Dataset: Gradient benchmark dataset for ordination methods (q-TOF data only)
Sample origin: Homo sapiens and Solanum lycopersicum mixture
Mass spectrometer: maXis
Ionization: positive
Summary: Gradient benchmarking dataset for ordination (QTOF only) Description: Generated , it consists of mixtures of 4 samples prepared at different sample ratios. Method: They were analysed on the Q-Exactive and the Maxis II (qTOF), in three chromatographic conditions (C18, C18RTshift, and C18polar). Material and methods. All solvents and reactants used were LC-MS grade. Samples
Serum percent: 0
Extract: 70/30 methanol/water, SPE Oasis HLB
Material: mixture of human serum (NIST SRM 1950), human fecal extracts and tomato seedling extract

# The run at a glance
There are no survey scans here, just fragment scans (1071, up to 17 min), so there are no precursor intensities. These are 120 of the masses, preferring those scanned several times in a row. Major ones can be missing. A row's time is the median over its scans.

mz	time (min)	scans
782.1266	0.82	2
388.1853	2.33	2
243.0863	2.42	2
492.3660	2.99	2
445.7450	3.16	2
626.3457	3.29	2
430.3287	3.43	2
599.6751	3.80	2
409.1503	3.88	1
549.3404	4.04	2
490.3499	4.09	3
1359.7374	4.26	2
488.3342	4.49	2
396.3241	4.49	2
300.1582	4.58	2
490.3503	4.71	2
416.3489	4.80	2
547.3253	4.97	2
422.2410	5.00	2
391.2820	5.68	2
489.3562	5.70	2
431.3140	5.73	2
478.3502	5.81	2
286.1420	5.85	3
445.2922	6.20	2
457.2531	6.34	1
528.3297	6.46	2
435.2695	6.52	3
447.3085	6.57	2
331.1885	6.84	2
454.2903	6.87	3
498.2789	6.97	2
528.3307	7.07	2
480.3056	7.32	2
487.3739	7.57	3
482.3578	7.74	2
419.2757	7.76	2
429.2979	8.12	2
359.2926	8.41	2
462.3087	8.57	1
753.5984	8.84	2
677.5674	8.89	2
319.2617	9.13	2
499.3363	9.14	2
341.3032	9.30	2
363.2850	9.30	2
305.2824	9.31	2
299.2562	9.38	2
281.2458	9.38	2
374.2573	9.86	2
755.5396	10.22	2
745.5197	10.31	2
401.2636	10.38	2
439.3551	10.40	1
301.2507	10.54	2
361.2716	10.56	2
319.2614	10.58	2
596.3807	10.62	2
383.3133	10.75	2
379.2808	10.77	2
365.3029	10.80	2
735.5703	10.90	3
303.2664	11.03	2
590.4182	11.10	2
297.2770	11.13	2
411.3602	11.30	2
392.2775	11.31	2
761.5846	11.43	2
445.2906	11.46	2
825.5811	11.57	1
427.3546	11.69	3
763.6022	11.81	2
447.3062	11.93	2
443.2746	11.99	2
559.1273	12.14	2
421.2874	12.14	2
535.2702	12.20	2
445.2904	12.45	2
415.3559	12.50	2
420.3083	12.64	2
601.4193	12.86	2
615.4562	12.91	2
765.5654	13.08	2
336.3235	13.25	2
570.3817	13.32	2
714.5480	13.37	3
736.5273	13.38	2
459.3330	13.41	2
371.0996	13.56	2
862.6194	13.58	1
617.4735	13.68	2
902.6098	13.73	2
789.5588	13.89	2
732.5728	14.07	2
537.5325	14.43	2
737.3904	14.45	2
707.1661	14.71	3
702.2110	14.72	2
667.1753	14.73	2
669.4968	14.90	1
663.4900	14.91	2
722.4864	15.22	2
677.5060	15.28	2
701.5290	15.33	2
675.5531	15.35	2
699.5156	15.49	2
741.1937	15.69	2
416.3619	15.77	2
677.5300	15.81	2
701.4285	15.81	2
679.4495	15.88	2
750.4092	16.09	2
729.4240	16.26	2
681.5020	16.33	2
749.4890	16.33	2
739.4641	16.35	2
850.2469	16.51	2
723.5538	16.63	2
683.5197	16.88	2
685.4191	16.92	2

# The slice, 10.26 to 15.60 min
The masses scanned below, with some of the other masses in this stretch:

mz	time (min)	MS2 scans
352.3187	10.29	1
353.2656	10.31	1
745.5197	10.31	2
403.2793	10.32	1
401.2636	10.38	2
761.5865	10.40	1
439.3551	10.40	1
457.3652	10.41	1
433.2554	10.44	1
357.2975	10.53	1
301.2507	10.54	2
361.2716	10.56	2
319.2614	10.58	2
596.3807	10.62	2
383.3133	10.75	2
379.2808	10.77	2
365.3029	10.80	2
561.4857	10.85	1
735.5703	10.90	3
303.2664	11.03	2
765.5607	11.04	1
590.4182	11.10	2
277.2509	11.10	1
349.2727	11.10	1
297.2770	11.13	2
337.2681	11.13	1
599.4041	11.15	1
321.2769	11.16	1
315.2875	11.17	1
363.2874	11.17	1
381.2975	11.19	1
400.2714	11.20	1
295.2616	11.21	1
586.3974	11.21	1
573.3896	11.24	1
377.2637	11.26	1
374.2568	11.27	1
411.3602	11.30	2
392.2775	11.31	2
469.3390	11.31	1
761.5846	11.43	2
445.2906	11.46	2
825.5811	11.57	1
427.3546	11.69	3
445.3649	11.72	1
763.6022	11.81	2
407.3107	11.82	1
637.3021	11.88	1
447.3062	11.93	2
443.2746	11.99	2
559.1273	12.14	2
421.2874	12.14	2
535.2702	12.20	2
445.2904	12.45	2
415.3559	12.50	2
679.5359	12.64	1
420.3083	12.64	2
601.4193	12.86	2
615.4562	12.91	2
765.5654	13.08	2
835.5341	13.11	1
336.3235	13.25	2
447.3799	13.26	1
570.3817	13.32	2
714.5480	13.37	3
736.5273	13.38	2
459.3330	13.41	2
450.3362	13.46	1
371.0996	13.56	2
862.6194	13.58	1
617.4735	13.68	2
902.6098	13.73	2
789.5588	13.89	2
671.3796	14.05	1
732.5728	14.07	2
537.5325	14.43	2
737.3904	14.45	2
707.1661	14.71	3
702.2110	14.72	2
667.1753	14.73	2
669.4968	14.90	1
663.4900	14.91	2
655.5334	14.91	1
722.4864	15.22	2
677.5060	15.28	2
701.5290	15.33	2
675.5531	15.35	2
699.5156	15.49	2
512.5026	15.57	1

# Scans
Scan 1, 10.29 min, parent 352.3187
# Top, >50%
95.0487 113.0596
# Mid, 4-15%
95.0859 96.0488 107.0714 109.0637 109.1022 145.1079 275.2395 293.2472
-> Tentative composition C22H42NO2+.
Annotated peaks: 293.2472 C19H33O2+ (loss of C3H9N) | 113.0596 C6H9O2+ | 109.0637 C7H9O+ | 95.0859 C7H11+ | 95.0487 C6H7O+

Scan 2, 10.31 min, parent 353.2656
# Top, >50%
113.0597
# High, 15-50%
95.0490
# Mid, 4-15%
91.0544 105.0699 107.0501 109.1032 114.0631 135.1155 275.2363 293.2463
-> [M+H]+ of C21H36O4; a weak lead is Persenone C, CCC=CCCCCCCCCCC=CC(=O)CC(O)COC(C)=O or something close to it.
Annotated peaks: 293.2463 C19H33O2+ (loss of C2H4O2) | 275.2363 C19H31O+ (loss of C2H6O3) | 113.0597 C6H9O2+ | 105.0699 C8H9+ | 95.0490 C6H7O+ | 91.0544 C7H7+

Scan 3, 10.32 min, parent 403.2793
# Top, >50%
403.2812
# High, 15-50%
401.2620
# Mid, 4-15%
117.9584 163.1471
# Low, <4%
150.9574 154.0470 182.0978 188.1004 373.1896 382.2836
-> The ion is C23H40NaO4+. Another ion of the same compound would help confirm this.

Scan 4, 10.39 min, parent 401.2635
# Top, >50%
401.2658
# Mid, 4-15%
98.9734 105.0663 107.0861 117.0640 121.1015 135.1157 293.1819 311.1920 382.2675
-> Tentative composition C23H38NaO4+.

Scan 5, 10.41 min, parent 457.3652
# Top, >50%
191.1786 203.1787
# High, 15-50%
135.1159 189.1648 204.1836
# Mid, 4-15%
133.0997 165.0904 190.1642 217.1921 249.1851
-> [M+H]+ of C30H48O3; a weak lead is Oleanolic acid, CC1(C)CCC2(C(=O)O)CCC3(C)C(=CCC4C5(C)CCC(O)C(C)(C)C5CCC43C)C2C1 or something close to it. Class: Prenol lipids.
Annotated peaks: 249.1851 C16H25O2+ | 203.1787 C15H23+ | 191.1786 C14H23+ | 165.0904 C10H13O2+ | 135.1159 C10H15+
Possible structures for C30H48O3 [M+H]+ (probability): Oleanolic acid, CC1(C)CCC2(C(=O)O)CCC3(C)C(=CCC4C5(C)CCC(O)C(C)(C)C5CCC43C)C2C1: 0.11 | Ursolic acid, CC1CCC2(C(=O)O)CCC3(C)C(=CCC4C5(C)CCC(O)C(C)(C)C5CCC43C)C2C1C: 0.11 | Katonic acid, CC1(C(=O)O)CCC2(C)CCC3(C)C(=CCC4C5(C)CCC(O)C(C)(C)C5CCC43C)C2C1: 0.07 | Ursolic acid (Malol), CC1CC(C(=O)O)C2CCC3(C)C(=CCC4C5(C)CCC(O)C(C)(C)C5CCC43C)C2C1C: 0.05 | Oleanolic Acid (Caryophyllin), CC1(C)CC(C(=O)O)C2CCC3(C)C(=CCC4C5(C)CCC(O)C(C)(C)C5CCC43C)C2C1: 0.05 | other: 0.61

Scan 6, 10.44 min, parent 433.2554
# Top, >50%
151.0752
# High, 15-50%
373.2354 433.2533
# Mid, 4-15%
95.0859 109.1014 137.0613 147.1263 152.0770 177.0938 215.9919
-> Tentative composition C25H37O6+.
Annotated peaks: 433.2533 precursor | 373.2354 C23H33O4+ (loss of C2H4O2) | 151.0752 C9H11O2+ | 109.1014 C8H13+ | 95.0859 C7H11+
Possible structures for C25H36O6 [M+H]+ (probability): 1,7-bis(3,4-dimethoxyphenyl)-4,4-dimethylheptane-3,5-diol, COc1ccc(CCC(O)C(C)(C)C(O)CCc2ccc(OC)c(OC)c2)cc1OC: 0.18 | other: 0.82

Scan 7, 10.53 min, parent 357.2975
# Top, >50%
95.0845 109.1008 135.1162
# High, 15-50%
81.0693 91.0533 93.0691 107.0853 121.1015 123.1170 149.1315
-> Ion C21H41O4+, likely [M+H]+ of C21H40O4; structure open.
Annotated peaks: 149.1315 C11H17+ | 135.1162 C10H15+ | 123.1170 C9H15+ | 121.1015 C9H13+ | 109.1008 C8H13+ | 107.0853 C8H11+ | 95.0845 C7H11+ | 93.0691 C7H9+ | 91.0533 C7H7+ | 81.0693 C6H9+

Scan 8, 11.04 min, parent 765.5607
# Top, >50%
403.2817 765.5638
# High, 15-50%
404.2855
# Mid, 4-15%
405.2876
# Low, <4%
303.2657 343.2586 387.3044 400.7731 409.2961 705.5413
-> Tentative composition C48H77O7+. A better scan would help confirm this.
Annotated peaks: 765.5638 precursor | 403.2817 C25H39O4+
Possible structures (probability): CC(CCC(=O)OC1CCC2(C)C(C1)CC(O)C1C2CCC2(C)C(C(C)CCC(=O)O)CCC12)C1CCC2C3C(=O)CC4CC(O)CCC4(C)C3CCC12C as [M+H]+: 0.16 | CC(CCC(=O)O)C1CCC2C3C(O)CC4CC(OC(=O)CCC(C)C5CCC6C7C(O)CC8CC(O)CCC8(C)C7CC(O)C56C)CCC4(C)C3CCC12C as [M+H-H2O]+: 0.06 | other: 0.78

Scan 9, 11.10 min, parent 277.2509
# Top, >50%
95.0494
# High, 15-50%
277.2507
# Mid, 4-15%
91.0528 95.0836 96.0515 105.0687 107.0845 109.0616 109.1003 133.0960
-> Ion C19H33O+, likely [M+H]+ of C19H32O; structure open. A better scan would help confirm this.
Annotated peaks: 277.2507 precursor | 109.1003 C8H13+ | 107.0845 C8H11+ | 105.0687 C8H9+ | 95.0494 C6H7O+
Possible structures for C19H32O [M+H]+ (probability): 3-tridecylphenol, CCCCCCCCCCCCCc1cccc(O)c1: 0.34 | 2-[(E)-pentadec-1-enyl]furan, CCCCCCCCCCCCCC=Cc1ccco1: 0.09 | other: 0.57

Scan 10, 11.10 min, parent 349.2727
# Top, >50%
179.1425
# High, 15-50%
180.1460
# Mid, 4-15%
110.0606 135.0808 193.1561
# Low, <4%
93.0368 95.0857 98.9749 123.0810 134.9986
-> Tentative composition C22H37O3+. A better scan would help confirm this.
Annotated peaks: 179.1425 C12H19O+ | 135.0808 C9H11O+
Possible structures (probability): CCCC=Cc1oc(CCCCCCCCCCC(=O)O)c(C)c1C as [M+H]+: 0.11 | 12,15-Epoxy-13,14-dimethyleicosa-10,12,14-trienoic acid, CCCCCc1oc(C=CCCCCCCCCC(=O)O)c(C)c1C as [M+H]+: 0.09 | Amphidinin A, C=C(C)CC=CC1OC(C)(CC(=C)C(C)CC(O)CC(O)CO)CC1C as [M+H-H2O]+: 0.03 | other: 0.77

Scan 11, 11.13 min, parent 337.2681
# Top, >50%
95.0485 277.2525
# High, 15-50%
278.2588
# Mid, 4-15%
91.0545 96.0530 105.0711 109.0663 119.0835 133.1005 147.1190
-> Tentative composition C19H38NaO3+. Another ion of the same compound would help confirm this.
Annotated peaks: 277.2525 C19H33O+ | 133.1005 C10H13+ | 95.0485 C6H7O+ | 91.0545 C7H7+

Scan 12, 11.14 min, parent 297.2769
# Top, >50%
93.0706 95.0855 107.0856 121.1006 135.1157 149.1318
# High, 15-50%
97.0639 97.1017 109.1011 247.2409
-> Ion C19H37O2+, likely [M+H]+ of C19H36O2; structure open.
Annotated peaks: 247.2409 C18H31+ | 149.1318 C11H17+ | 135.1157 C10H15+ | 121.1006 C9H13+ | 109.1011 C8H13+ | 107.0856 C8H11+ | 97.1017 C7H13+ | 97.0639 C6H9O+ | 95.0855 C7H11+ | 93.0706 C7H9+

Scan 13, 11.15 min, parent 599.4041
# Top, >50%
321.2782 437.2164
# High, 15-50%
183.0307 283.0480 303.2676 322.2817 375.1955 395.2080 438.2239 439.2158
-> No annotation.

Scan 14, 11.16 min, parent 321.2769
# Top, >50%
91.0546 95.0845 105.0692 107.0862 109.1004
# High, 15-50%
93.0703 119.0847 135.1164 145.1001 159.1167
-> Ion C21H37O2+, likely [M+H]+ of C21H36O2; structure open.
Annotated peaks: 159.1167 C12H15+ | 145.1001 C11H13+ | 135.1164 C10H15+ | 119.0847 C9H11+ | 109.1004 C8H13+ | 107.0862 C8H11+ | 105.0692 C8H9+ | 95.0845 C7H11+ | 93.0703 C7H9+ | 91.0546 C7H7+
Possible structures for C21H36O2 [M+H]+ (probability): pregnanediol, CC(O)C1CCC2C3CCC4CC(O)CCC4(C)C3CCC12C: 0.10 | bolasterone m, CC1CC2CC(O)CCC2(C)C2CCC3(C)C(CCC3(C)O)C12: 0.06 | CC12CCCC(CO)C1CCC1C2CCC2(C)C1CCC2(C)O: 0.04 | other: 0.80

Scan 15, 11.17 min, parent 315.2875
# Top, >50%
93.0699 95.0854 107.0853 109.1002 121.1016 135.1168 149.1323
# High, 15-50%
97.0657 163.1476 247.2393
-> Ion C19H39O3+, likely [M+H]+ of C19H38O3; structure open. Class: Fatty Acyls.
Annotated peaks: 163.1476 C12H19+ | 149.1323 C11H17+ | 135.1168 C10H15+ | 121.1016 C9H13+ | 109.1002 C8H13+ | 107.0853 C8H11+ | 95.0854 C7H11+ | 93.0699 C7H9+

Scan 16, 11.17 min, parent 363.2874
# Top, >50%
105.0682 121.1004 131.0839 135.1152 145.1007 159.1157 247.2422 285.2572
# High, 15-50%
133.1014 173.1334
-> Tentative composition C23H39O3+.
Annotated peaks: 285.2572 C21H33+ (loss of C2H6O3) | 247.2422 C18H31+ | 159.1157 C12H15+ | 145.1007 C11H13+ | 133.1014 C10H13+ | 121.1004 C9H13+

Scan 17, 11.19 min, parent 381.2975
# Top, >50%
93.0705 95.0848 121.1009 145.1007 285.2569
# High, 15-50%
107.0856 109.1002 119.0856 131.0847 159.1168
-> Ion C23H41O4+, likely [M+H]+ of C23H40O4; structure open.
Annotated peaks: 285.2569 C21H33+ | 159.1168 C12H15+ | 145.1007 C11H13+ | 131.0847 C10H11+ | 121.1009 C9H13+ | 119.0856 C9H11+ | 109.1002 C8H13+ | 107.0856 C8H11+ | 95.0848 C7H11+ | 93.0705 C7H9+

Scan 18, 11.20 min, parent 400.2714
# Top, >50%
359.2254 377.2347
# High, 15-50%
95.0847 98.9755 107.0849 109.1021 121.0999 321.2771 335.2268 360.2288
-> Small ions: 107.0849 C8H11+, 95.0847 C7H11+.

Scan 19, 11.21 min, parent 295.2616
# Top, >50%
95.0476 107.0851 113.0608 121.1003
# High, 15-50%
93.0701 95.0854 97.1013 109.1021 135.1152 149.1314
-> The ion is C19H35O2+.

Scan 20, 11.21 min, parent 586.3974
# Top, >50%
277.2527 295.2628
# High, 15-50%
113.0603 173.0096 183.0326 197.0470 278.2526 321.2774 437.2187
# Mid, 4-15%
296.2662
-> No annotation.

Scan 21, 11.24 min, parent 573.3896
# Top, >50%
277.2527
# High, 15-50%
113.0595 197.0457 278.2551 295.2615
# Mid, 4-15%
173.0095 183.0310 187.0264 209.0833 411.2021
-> Small ions: 113.0595 C6H9O2+.

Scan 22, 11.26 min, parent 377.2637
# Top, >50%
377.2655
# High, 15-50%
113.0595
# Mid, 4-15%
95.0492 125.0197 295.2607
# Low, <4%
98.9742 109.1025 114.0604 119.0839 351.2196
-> Ion C21H38NaO4+, likely [M+Na]+ of C21H38O4; structure open. A better scan would help confirm this.
Annotated peaks: 377.2655 precursor | 295.2607 C17H36NaO2+ (loss of C4H2O2) | 125.0197 C4H6NaO3+ | 113.0595 C6H9O2+ | 95.0492 C6H7O+

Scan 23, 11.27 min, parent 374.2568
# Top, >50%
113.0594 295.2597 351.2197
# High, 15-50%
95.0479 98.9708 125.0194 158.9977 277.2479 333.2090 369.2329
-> Small ions: 113.0594 C6H9O2+.

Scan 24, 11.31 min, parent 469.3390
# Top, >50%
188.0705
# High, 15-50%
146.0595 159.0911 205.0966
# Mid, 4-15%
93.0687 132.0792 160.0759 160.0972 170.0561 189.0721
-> The ion is C29H45N2O3+.
Annotated peaks: 205.0966 C11H13N2O2+ | 188.0705 C11H10NO2+ | 160.0759 C10H10NO+ | 159.0911 C10H11N2+ | 146.0595 C9H8NO+ | 93.0687 C7H9+

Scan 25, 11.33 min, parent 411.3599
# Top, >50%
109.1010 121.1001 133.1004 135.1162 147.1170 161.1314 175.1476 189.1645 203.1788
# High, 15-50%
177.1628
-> Ion C29H47O+, likely [M+H]+ of C29H46O; structure open. Class: Prenol lipids.
Annotated peaks: 203.1788 C15H23+ | 177.1628 C13H21+ | 175.1476 C13H19+ | 161.1314 C12H17+ | 147.1170 C11H15+ | 135.1162 C10H15+ | 133.1004 C10H13+ | 121.1001 C9H13+ | 109.1010 C8H13+
Possible structures for C29H46O [M+H]+ (probability): CC1(C)CCC2CCC3(C)C(=CCC4C5(C)CCC(=O)C(C)(C)C5CCC43C)C2C1: 0.26 | CC1CCC2(C)CCC3(C)C(=CCC4C5(C)CCC(=O)C(C)C5CCC43C)C2C1C: 0.03 | other: 0.71

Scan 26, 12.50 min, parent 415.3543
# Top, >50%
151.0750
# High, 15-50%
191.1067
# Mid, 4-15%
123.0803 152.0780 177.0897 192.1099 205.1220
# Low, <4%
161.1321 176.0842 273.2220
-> Tentative composition C28H47O2+. Class: Prenol lipids.
Annotated peaks: 205.1220 C13H17O2+ | 191.1067 C12H15O2+ | 151.0750 C9H11O2+ | 123.0803 C8H11O+

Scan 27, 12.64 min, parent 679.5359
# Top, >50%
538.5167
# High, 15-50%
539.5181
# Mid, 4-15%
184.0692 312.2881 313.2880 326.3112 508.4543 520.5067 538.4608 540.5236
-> The ion is C36H76N2O7P+. Class: Organic phosphoric acids and derivatives.
Annotated peaks: 538.5167 C34H68NO3+ | 538.4608 C29H65NO5P+ | 520.5067 C34H66NO2+ | 313.2880 C23H37+ | 312.2881 C19H38NO2+

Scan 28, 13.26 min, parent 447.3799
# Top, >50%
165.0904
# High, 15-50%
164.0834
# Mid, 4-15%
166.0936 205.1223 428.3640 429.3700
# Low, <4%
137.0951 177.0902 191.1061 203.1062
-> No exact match. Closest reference: alpha-Tocopherol, Cc1c(C)c2c(c(C)c1O)CCC(C)(CCCC(C)CCCC(C)CCCC(C)C)O2 ([M+H]+ 431.3884), shifted by +15.9949 (+O). 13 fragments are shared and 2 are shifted. Likely C29H50O3, observed as [M+H]+. The link is tentative.
Annotated peaks: 205.1223 C13H17O2+ | 203.1062 C13H15O2+ | 191.1061 C12H15O2+ | 177.0902 C11H13O2+ | 165.0904 C10H13O2+ | 164.0834 C10H12O2+• | 137.0951 C9H13O+

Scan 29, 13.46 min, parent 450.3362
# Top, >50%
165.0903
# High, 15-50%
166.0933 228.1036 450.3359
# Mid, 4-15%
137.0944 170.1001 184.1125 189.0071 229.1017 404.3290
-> Not annotated.

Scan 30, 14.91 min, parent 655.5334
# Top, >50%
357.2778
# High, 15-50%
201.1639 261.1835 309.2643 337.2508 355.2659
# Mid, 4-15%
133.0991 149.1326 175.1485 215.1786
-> Small ions: 149.1326 C11H17+.

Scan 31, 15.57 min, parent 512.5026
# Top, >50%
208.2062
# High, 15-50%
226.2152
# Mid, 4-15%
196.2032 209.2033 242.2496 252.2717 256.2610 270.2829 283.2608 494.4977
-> Tentative formulas, best first: C32H66NO3+ 0.20.

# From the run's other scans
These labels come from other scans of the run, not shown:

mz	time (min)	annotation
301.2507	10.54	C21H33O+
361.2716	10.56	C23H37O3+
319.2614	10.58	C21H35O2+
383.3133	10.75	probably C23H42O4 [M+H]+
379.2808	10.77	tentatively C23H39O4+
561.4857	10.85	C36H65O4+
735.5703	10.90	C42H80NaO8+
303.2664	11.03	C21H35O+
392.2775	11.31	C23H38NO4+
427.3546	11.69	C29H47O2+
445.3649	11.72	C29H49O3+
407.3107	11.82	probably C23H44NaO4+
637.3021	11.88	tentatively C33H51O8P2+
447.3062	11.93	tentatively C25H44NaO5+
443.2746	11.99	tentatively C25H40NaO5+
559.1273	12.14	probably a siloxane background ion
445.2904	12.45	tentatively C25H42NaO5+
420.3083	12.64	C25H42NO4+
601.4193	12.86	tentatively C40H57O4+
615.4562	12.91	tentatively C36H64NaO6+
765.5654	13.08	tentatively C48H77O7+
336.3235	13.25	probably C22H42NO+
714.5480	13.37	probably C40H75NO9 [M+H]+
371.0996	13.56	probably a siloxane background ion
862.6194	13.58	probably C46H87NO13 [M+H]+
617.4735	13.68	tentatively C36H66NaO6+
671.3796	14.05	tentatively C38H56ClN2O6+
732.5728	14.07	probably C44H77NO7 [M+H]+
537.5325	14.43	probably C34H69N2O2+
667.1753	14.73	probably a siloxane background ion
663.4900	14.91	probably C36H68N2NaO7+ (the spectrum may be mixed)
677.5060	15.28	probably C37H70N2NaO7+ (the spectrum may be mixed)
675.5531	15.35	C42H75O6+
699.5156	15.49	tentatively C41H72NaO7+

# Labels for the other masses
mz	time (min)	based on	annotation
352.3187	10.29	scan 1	tentatively C22H42NO2+
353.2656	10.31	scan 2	tentatively Persenone C or an isomer, C21H36O4 [M+H]+
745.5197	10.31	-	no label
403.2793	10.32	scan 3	probably C23H40NaO4+
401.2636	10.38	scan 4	tentatively C23H38NaO4+
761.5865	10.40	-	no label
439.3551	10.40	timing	probably [M+H-H2O]+ of the molecule that gives 457.3652 (tentatively Oleanolic acid or an isomer)
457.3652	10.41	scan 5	tentatively Oleanolic acid or an isomer, C30H48O3 [M+H]+
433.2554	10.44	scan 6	tentatively C25H37O6+
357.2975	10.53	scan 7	probably C21H40O4 [M+H]+
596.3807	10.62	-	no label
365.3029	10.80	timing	probably [M+H-H2O]+ of the molecule that gives 383.3133 (C23H42O4)
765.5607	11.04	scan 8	tentatively C48H77O7+
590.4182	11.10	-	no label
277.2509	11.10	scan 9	probably C19H32O [M+H]+
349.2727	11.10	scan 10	tentatively C22H37O3+
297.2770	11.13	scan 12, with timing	probably [M+H-H2O]+ of the molecule that gives 315.2875 (C19H38O3)
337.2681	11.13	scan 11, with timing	probably [M+Na]+ of the molecule that gives 315.2875 (C19H38O3)
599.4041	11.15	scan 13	no label
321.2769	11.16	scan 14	probably C21H36O2 [M+H]+
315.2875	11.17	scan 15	probably C19H38O3 [M+H]+
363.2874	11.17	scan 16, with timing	probably [M+H-H2O]+ of the molecule that gives 381.2975 (C23H40O4)
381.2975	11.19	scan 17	probably C23H40O4 [M+H]+
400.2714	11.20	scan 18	no label
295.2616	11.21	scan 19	probably C19H35O2+
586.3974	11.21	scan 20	no label
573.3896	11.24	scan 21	no label
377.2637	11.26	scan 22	probably C21H38O4 [M+Na]+
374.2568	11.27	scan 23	no label
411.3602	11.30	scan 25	probably C29H46O [M+H]+
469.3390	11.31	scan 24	C29H45N2O3+
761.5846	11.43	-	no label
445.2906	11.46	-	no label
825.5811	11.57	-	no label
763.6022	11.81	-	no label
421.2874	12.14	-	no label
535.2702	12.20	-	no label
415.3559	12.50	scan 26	tentatively C28H47O2+
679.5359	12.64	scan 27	C36H76N2O7P+
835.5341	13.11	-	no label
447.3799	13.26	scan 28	probably C29H50O3 [M+H]+
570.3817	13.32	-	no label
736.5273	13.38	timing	probably [M+Na]+ of the molecule that gives 714.5480 (C40H75NO9)
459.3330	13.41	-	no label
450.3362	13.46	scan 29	no label
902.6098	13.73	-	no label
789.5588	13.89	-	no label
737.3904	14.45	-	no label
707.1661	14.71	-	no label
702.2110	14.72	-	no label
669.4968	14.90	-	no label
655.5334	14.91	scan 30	no label
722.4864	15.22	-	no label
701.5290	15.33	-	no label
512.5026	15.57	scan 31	no label

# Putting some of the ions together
- At 10.41 min, 2 masses probably come from one molecule, tentatively Oleanolic acid or an isomer (C30H48O3): 457.3652 [M+H]+ and 439.3551 [M+H-H2O]+.
- At 10.75 min, 2 masses probably come from one molecule, C23H42O4: 383.3133 [M+H]+ and 365.3029 [M+H-H2O]+.
- At 11.17 min, 3 masses probably come from one molecule, C19H38O3: 315.2875 [M+H]+, 337.2681 [M+Na]+ and 297.2770 [M+H-H2O]+.
- At 11.19 min, 2 masses probably come from one molecule, C23H40O4: 381.2975 [M+H]+ and 363.2874 [M+H-H2O]+.
- At 13.37 min, 2 masses probably come from one molecule, C40H75NO9: 714.5480 [M+H]+ and 736.5273 [M+Na]+.